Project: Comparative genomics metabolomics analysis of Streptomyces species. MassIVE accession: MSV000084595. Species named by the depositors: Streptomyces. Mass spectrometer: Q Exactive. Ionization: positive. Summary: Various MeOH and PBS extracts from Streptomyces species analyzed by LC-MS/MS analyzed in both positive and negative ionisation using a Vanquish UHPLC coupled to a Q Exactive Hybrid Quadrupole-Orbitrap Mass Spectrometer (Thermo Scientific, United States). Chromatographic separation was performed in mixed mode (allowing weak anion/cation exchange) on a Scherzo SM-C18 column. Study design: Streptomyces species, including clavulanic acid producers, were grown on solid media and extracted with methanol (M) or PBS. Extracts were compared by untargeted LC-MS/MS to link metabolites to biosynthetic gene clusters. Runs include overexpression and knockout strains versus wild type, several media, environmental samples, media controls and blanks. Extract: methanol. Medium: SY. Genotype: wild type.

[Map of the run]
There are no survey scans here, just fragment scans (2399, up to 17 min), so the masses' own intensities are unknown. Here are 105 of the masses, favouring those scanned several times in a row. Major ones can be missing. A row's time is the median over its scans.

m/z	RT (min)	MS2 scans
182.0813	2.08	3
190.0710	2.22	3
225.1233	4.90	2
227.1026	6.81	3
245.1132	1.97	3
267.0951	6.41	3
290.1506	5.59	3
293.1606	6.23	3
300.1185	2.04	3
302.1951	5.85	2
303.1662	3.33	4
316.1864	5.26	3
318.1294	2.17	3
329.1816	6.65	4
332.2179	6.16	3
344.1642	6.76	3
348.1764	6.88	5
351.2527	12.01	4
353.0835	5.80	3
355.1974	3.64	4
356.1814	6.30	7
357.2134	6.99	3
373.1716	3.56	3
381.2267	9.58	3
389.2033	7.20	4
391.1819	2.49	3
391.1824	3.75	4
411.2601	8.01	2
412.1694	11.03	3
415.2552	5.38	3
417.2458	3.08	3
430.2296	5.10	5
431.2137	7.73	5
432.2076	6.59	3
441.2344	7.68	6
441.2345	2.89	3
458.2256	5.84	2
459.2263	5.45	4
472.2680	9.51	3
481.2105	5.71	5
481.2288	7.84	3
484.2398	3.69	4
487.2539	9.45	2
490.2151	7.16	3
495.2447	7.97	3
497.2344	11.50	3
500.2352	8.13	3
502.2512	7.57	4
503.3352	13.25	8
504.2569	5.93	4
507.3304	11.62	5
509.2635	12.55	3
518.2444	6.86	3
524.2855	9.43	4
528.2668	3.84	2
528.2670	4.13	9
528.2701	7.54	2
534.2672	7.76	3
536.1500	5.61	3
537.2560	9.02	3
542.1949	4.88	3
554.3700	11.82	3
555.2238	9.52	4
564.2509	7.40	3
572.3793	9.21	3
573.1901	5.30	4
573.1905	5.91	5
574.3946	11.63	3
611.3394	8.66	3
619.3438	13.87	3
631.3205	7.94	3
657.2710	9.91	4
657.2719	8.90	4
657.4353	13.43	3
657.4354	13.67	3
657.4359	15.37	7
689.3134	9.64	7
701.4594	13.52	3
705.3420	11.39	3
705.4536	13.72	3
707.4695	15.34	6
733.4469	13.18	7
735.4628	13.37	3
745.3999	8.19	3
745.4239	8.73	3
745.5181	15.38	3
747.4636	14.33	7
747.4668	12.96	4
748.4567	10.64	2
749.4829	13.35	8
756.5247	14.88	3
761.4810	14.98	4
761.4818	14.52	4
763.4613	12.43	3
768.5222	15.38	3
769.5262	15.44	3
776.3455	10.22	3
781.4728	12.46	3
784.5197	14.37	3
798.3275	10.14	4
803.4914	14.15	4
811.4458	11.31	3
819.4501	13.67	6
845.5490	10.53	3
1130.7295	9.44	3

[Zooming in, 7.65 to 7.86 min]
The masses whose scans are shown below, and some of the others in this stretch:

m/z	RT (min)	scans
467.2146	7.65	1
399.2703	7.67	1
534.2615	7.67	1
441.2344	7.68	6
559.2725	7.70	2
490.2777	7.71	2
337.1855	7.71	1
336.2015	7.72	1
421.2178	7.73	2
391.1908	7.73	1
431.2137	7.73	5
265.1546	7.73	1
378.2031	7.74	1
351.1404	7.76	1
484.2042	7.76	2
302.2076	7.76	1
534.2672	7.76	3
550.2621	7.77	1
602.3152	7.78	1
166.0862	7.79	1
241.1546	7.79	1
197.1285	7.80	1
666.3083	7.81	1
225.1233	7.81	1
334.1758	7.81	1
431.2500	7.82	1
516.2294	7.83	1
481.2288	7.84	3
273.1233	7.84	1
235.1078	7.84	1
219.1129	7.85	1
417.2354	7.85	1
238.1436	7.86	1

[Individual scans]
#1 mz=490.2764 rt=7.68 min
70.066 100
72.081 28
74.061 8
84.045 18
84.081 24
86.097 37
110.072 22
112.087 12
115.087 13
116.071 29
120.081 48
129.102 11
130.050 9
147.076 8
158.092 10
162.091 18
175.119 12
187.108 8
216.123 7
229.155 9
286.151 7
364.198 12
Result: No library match. Formula: undetermined. By mass alone: 162.091 C10H12NO+, 158.092 C6H12N3O2+, 147.076 C5H11N2O3+, 130.050 C5H8NO3+, 129.102 C6H13N2O+, 120.081 C8H10N+, 116.071 C5H10NO2+, 115.087 C5H11N2O+, 112.087 C5H10N3+, 110.072 C5H8N3+, 86.097 C5H12N+, 84.081 C5H10N+, 84.045 C4H6NO+. Commonly read as 120.081 (phenylalanine immonium), 110.072 (histidine immonium), 86.097 (leucine or isoleucine immonium), though other structures fit.

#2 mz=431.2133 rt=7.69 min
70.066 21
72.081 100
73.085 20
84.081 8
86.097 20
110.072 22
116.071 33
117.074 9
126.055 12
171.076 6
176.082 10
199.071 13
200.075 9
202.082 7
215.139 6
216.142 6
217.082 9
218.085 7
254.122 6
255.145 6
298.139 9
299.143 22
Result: Tentative composition C18H31N4O8+. This scan alone may not settle the call.
Assigned peaks:
- 70.066 C4H8N+
- 72.081 C4H10N+
- 84.081 C5H10N+
- 86.097 C5H12N+
- 110.072 C5H8N3+
- 116.071 C5H10NO2+
- 126.055 C6H8NO2+
- 171.076 C7H11N2O3+
- 176.082 C9H10N3O+
- 199.071 C8H11N2O4+
- 202.082 C7H12N3O4+
- 215.139 C10H19N2O3+
- 217.082 C8H13N2O5+
- 298.139 C13H20N3O5+

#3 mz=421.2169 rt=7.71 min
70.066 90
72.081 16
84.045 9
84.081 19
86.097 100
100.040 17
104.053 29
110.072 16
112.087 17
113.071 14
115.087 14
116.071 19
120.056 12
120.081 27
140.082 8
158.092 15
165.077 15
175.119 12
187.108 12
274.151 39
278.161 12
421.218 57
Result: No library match. Formula: undetermined. By mass alone: 165.077 C7H9N4O+, 158.092 C6H12N3O2+, 140.082 C6H10N3O+, 120.081 C8H10N+, 120.056 C6H6N3+, 116.071 C5H10NO2+, 115.087 C5H11N2O+, 113.071 C5H9N2O+, 112.087 C5H10N3+, 110.072 C5H8N3+, 100.040 C4H6NO2+, 86.097 C5H12N+, 84.081 C5H10N+, 84.045 C4H6NO+. Commonly read as 120.081 (phenylalanine immonium), 110.072 (histidine immonium), 86.097 (leucine or isoleucine immonium), though other structures fit.

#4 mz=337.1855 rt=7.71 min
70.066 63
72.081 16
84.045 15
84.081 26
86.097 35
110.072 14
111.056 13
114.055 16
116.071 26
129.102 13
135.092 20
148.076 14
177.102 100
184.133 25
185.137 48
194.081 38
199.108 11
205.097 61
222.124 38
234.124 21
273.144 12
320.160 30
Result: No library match. Formula: undetermined. Neutral losses: NH3 to 320.160. By mass alone: 148.076 C9H10NO+, 135.092 C8H11N2+, 129.102 C6H13N2O+, 116.071 C5H10NO2+, 114.055 C5H8NO2+, 111.056 C5H7N2O+, 110.072 C5H8N3+, 86.097 C5H12N+, 84.081 C5H10N+, 84.045 C4H6NO+. Commonly read as 86.097 (leucine or isoleucine immonium), 84.081 (lysine or pipecolate immonium), though other structures fit.

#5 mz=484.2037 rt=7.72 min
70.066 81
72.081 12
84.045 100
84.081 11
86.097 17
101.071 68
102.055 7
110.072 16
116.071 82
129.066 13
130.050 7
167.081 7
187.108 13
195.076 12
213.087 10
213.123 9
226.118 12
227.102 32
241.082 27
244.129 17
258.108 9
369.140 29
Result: C20H30N5O9+; most likely C20H29N5O9 as [M+H]+. No structure assigned.
Assigned peaks:
- 70.066 C4H8N+
- 72.081 C4H10N+
- 84.045 C4H6NO+
- 84.081 C5H10N+
- 86.097 C5H12N+
- 101.071 C4H9N2O+
- 102.055 C4H8NO2+
- 110.072 C5H8N3+
- 116.071 C5H10NO2+
- 129.066 C5H9N2O2+
- 130.050 C5H8NO3+
- 167.081 C8H11N2O2+
- 187.108 C8H15N2O3+
- 195.076 C9H11N2O3+
- 213.087 C9H13N2O4+
- 226.118 C10H16N3O3+
- 227.102 C10H15N2O4+
- 241.082 C10H13N2O5+
- 244.129 C10H18N3O4+
- 258.108 C10H16N3O5+
Ranked candidates for C20H29N5O9 [M+H]+:
- 0.12 NC(=O)CCC(NC(=O)C(CCC(=O)O)NC(=O)C1CCC(=O)N1)C(=O)N1CCCC1C(=O)O (in silico)
- 0.88 other

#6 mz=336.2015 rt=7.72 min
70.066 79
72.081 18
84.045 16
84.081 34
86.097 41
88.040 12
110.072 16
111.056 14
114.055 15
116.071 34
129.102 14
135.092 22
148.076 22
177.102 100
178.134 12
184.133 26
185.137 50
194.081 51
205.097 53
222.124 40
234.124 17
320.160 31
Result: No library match. Formula: undetermined. By mass alone: 135.092 C8H11N2+, 129.102 C6H13N2O+, 116.071 C5H10NO2+, 114.055 C5H8NO2+, 111.056 C5H7N2O+, 110.072 C5H8N3+, 88.040 C3H6NO2+, 86.097 C5H12N+, 84.081 C5H10N+, 84.045 C4H6NO+. Commonly read as 110.072 (histidine immonium), 86.097 (leucine or isoleucine immonium), 84.081 (lysine or pipecolate immonium), though other structures fit.

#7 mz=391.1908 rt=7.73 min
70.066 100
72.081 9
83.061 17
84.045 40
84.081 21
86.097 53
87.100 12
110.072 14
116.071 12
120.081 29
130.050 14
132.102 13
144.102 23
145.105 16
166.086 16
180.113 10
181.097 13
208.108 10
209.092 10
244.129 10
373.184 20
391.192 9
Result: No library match. Formula: undetermined. By mass alone: 144.102 C7H14NO2+, 132.102 C6H14NO2+, 130.050 C5H8NO3+, 120.081 C8H10N+, 116.071 C5H10NO2+, 110.072 C5H8N3+, 86.097 C5H12N+, 84.081 C5H10N+, 84.045 C4H6NO+, 83.061 C4H7N2+. Commonly read as 120.081 (phenylalanine immonium), 86.097 (leucine or isoleucine immonium), 84.081 (lysine or pipecolate immonium), though other structures fit.

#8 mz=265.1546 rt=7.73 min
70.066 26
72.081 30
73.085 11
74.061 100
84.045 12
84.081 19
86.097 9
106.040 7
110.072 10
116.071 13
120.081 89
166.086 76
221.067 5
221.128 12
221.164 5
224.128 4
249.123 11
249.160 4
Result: Tentatively Valylphenylalanine, CC(C)C(N)C(=O)NC(Cc1ccccc1)C(=O)O or a related isomer (C14H20N2O3, [M+H]+).
Assigned peaks:
- 70.066 C4H8N+
- 72.081 C4H10N+
- 74.061 C3H8NO+
- 84.045 C4H6NO+
- 84.081 C5H10N+
- 86.097 C5H12N+
- 116.071 C5H10NO2+
- 120.081 C8H10N+
- 166.086 C9H12NO2+
- 224.128 C12H18NO3+
- 249.123 C13H17N2O3+

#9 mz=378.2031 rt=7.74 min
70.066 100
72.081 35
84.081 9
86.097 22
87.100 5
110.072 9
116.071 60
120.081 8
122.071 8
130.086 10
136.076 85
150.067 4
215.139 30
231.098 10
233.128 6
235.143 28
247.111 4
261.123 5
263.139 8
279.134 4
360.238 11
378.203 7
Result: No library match. Formula: undetermined. By mass alone: 136.076 C8H10NO+, 130.086 C6H12NO2+, 122.071 C6H8N3+, 120.081 C8H10N+, 116.071 C5H10NO2+, 110.072 C5H8N3+, 86.097 C5H12N+, 84.081 C5H10N+. Commonly read as 136.076 (tyrosine immonium), 86.097 (leucine or isoleucine immonium), though other structures fit.

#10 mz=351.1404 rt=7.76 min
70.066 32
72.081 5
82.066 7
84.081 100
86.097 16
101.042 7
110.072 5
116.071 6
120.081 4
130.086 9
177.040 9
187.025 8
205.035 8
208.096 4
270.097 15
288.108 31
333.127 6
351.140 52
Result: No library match. Formula: undetermined. By mass alone: 130.086 C6H12NO2+, 116.071 C5H10NO2+, 86.097 C5H12N+, 84.081 C5H10N+, 82.066 C5H8N+, 72.081 C4H10N+. Commonly read as 86.097 (leucine or isoleucine immonium), 84.081 (lysine or pipecolate immonium), though other structures fit.

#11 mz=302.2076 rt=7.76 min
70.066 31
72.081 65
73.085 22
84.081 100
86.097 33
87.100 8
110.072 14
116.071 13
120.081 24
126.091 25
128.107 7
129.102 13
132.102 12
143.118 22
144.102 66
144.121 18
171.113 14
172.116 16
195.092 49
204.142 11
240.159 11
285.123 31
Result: C14H28N3O4+; most likely C14H27N3O4 as [M+H]+. No structure assigned. This scan alone may not settle the call.
Assigned peaks:
- 70.066 C4H8N+
- 72.081 C4H10N+
- 84.081 C5H10N+
- 86.097 C5H12N+
- 110.072 C5H8N3+
- 116.071 C5H10NO2+
- 120.081 C8H10N+
- 126.091 C7H12NO+
- 128.107 C7H14NO+
- 129.102 C6H13N2O+
- 132.102 C6H14NO2+
- 143.118 C7H15N2O+
- 144.102 C7H14NO2+
- 171.113 C8H15N2O2+
- 240.159 C13H22NO3+

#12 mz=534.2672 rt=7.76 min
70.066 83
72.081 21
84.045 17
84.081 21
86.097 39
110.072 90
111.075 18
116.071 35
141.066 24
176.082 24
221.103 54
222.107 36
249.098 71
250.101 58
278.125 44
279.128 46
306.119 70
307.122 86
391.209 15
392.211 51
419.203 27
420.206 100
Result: C24H36N7O7+; most likely C24H35N7O7 as [M+H]+. No structure assigned.
Assigned peaks:
- 70.066 C4H8N+
- 72.081 C4H10N+
- 84.045 C4H6NO+
- 84.081 C5H10N+
- 86.097 C5H12N+
- 110.072 C5H8N3+
- 116.071 C5H10NO2+
- 141.066 C6H9N2O2+
- 176.082 C9H10N3O+
- 306.119 C13H16N5O4+
- 391.209 C18H27N6O4+
- 419.203 C19H27N6O5+

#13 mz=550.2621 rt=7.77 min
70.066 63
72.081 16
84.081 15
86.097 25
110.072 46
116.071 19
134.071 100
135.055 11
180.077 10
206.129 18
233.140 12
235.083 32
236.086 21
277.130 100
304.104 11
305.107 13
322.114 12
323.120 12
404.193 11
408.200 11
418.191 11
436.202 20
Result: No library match. Formula: undetermined. By mass alone: 134.071 C7H8N3+, 116.071 C5H10NO2+, 110.072 C5H8N3+, 86.097 C5H12N+, 84.081 C5H10N+. Commonly read as 110.072 (histidine immonium), 86.097 (leucine or isoleucine immonium), 84.081 (lysine or pipecolate immonium), though other structures fit.

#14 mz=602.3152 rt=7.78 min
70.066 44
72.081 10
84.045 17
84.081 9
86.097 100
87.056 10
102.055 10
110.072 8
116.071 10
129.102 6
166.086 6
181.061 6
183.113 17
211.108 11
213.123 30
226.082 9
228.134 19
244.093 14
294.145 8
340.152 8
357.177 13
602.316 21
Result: C25H44N7O10+; most likely C25H43N7O10 as [M+H]+. No structure assigned.
Assigned peaks:
- 70.066 C4H8N+
- 72.081 C4H10N+
- 84.045 C4H6NO+
- 84.081 C5H10N+
- 86.097 C5H12N+
- 87.056 C3H7N2O+
- 102.055 C4H8NO2+
- 110.072 C5H8N3+
- 116.071 C5H10NO2+
- 129.102 C6H13N2O+
- 166.086 C9H12NO2+
- 181.061 C8H9N2O3+
- 183.113 C9H15N2O2+
- 211.108 C10H15N2O3+
- 213.123 C10H17N2O3+
- 226.082 C9H12N3O4+
- 228.134 C10H18N3O3+
- 244.093 C9H14N3O5+
- 294.145 C14H20N3O4+
- 340.152 C15H22N3O6+
- 602.316 C25H44N7O10+ (precursor)

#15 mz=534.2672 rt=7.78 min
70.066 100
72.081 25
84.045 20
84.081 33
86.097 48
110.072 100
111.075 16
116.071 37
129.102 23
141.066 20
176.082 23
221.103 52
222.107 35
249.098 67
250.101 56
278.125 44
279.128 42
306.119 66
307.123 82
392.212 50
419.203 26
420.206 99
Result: C24H36N7O7+; most likely C24H35N7O7 as [M+H]+. No structure assigned.
Assigned peaks:
- 70.066 C4H8N+
- 72.081 C4H10N+
- 84.045 C4H6NO+
- 84.081 C5H10N+
- 86.097 C5H12N+
- 110.072 C5H8N3+
- 116.071 C5H10NO2+
- 129.102 C6H13N2O+
- 141.066 C6H9N2O2+
- 176.082 C9H10N3O+
- 221.103 C10H13N4O2+
- 306.119 C13H16N5O4+

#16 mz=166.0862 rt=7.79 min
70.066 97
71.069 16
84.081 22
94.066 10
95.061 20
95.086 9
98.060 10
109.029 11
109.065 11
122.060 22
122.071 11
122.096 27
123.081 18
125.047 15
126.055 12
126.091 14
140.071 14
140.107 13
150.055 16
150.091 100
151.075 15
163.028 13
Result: Composition C9H12NO2+; not identified further. Possibly formed in the source.
Assigned peaks:
- 70.066 C4H8N+
- 84.081 C5H10N+
- 94.066 C6H8N+
- 95.086 C7H11+
- 98.060 C5H8NO+
- 109.029 C6H5O2+
- 109.065 C7H9O+
- 122.060 C7H8NO+
- 122.096 C8H12N+
- 123.081 C8H11O+
- 125.047 C6H7NO2+•
- 126.055 C6H8NO2+
- 140.071 C7H10NO2+
- 150.055 C8H8NO2+

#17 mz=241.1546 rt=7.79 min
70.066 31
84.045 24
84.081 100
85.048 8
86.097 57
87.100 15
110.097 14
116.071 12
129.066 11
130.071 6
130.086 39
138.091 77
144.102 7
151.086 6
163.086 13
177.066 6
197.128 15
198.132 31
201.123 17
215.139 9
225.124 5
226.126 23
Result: Tentative composition C12H21N2O3+. The call may need more than this one scan.
Assigned peaks:
- 70.066 C4H8N+
- 84.045 C4H6NO+
- 84.081 C5H10N+
- 86.097 C5H12N+
- 110.097 C7H12N+
- 116.071 C5H10NO2+
- 129.066 C5H9N2O2+
- 130.086 C6H12NO2+
- 138.091 C8H12NO+
- 144.102 C7H14NO2+
- 151.086 C8H11N2O+
- 163.086 C9H11N2O+
- 197.128 C10H17N2O2+
- 201.123 C9H17N2O3+
- 215.139 C10H19N2O3+
- 225.124 C11H17N2O3+

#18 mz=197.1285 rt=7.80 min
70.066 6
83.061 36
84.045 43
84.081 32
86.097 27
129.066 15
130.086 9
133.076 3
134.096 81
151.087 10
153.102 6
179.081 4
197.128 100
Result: Composition C10H17N2O2+; not identified further.
Assigned peaks:
- 70.066 C4H8N+
- 83.061 C4H7N2+
- 84.045 C4H6NO+
- 84.081 C5H10N+
- 86.097 C5H12N+
- 129.066 C5H9N2O2+
- 130.086 C6H12NO2+
- 133.076 C8H9N2+
- 134.096 C9H12N+
- 151.087 C8H11N2O+
- 153.102 C8H13N2O+
- 197.128 C10H17N2O2+ (precursor)
Ranked candidates for C10H16N2O2 [M+H]+:
- 0.18 alpha-Amino-1H-pyrrole-1-hexanoic acid, NC(CCCCn1cccc1)C(=O)O
- 0.04 Amyclenomycin, NC1C=CC(CCC(N)C(=O)O)C=C1
- 0.78 other

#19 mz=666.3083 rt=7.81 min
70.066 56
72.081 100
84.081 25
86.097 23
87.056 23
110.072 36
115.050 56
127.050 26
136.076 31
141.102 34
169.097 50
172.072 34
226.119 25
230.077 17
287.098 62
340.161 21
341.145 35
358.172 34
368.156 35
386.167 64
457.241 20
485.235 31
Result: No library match. Formula: undetermined. By mass alone: 172.072 C6H10N3O3+, 169.097 C8H13N2O2+, 141.102 C7H13N2O+, 136.076 C8H10NO+, 127.050 C5H7N2O2+, 115.050 C4H7N2O2+, 110.072 C5H8N3+, 87.056 C3H7N2O+, 86.097 C5H12N+, 84.081 C5H10N+. Commonly read as 136.076 (tyrosine immonium), 110.072 (histidine immonium), 86.097 (leucine or isoleucine immonium), though other structures fit.

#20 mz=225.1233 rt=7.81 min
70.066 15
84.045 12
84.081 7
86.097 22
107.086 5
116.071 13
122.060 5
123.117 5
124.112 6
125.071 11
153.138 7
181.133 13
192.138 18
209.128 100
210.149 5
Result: Composition C11H17N2O3+; not identified further.

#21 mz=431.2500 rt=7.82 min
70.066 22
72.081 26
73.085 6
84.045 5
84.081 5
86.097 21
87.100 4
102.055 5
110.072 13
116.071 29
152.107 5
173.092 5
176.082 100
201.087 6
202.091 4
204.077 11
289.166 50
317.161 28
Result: C19H35N4O7+; most likely C19H34N4O7 as [M+H]+. No structure assigned. This scan alone may not settle the call.
Assigned peaks:
- 70.066 C4H8N+
- 72.081 C4H10N+
- 84.045 C4H6NO+
- 84.081 C5H10N+
- 86.097 C5H12N+
- 102.055 C4H8NO2+
- 110.072 C5H8N3+
- 116.071 C5H10NO2+
- 152.107 C9H14NO+
- 173.092 C7H13N2O3+
- 176.082 C9H10N3O+
- 201.087 C8H13N2O4+
- 204.077 C10H10N3O2+
- 289.166 C14H25O6+

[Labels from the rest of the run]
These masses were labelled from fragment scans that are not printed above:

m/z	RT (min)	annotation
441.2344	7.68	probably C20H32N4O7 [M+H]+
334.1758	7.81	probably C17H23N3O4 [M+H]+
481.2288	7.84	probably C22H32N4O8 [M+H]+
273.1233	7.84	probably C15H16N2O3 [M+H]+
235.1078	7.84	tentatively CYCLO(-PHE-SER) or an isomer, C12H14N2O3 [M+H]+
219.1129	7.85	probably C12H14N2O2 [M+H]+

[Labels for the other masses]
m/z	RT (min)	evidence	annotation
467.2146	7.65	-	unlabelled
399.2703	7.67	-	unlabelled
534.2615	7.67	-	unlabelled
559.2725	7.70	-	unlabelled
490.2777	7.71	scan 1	unlabelled
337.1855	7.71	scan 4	unlabelled
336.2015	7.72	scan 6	unlabelled
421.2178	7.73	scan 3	unlabelled
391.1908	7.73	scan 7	unlabelled
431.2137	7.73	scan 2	tentatively C18H31N4O8+
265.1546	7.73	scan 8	tentatively Valylphenylalanine or an isomer, C14H20N2O3 [M+H]+
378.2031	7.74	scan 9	unlabelled
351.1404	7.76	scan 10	unlabelled
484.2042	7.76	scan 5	probably C20H29N5O9 [M+H]+
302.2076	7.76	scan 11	probably C14H27N3O4 [M+H]+
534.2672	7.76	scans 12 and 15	probably C24H35N7O7 [M+H]+
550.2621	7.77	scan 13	unlabelled
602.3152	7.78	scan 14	probably C25H43N7O10 [M+H]+
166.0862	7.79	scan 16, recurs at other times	C9H12NO2+ (perhaps background, or a peak's tail)
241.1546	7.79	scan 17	tentatively C12H21N2O3+
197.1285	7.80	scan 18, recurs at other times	C10H17N2O2+ (perhaps background, or a peak's tail)
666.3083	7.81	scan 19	unlabelled
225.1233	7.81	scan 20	probably C11H17N2O3+
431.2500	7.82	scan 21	probably C19H34N4O7 [M+H]+
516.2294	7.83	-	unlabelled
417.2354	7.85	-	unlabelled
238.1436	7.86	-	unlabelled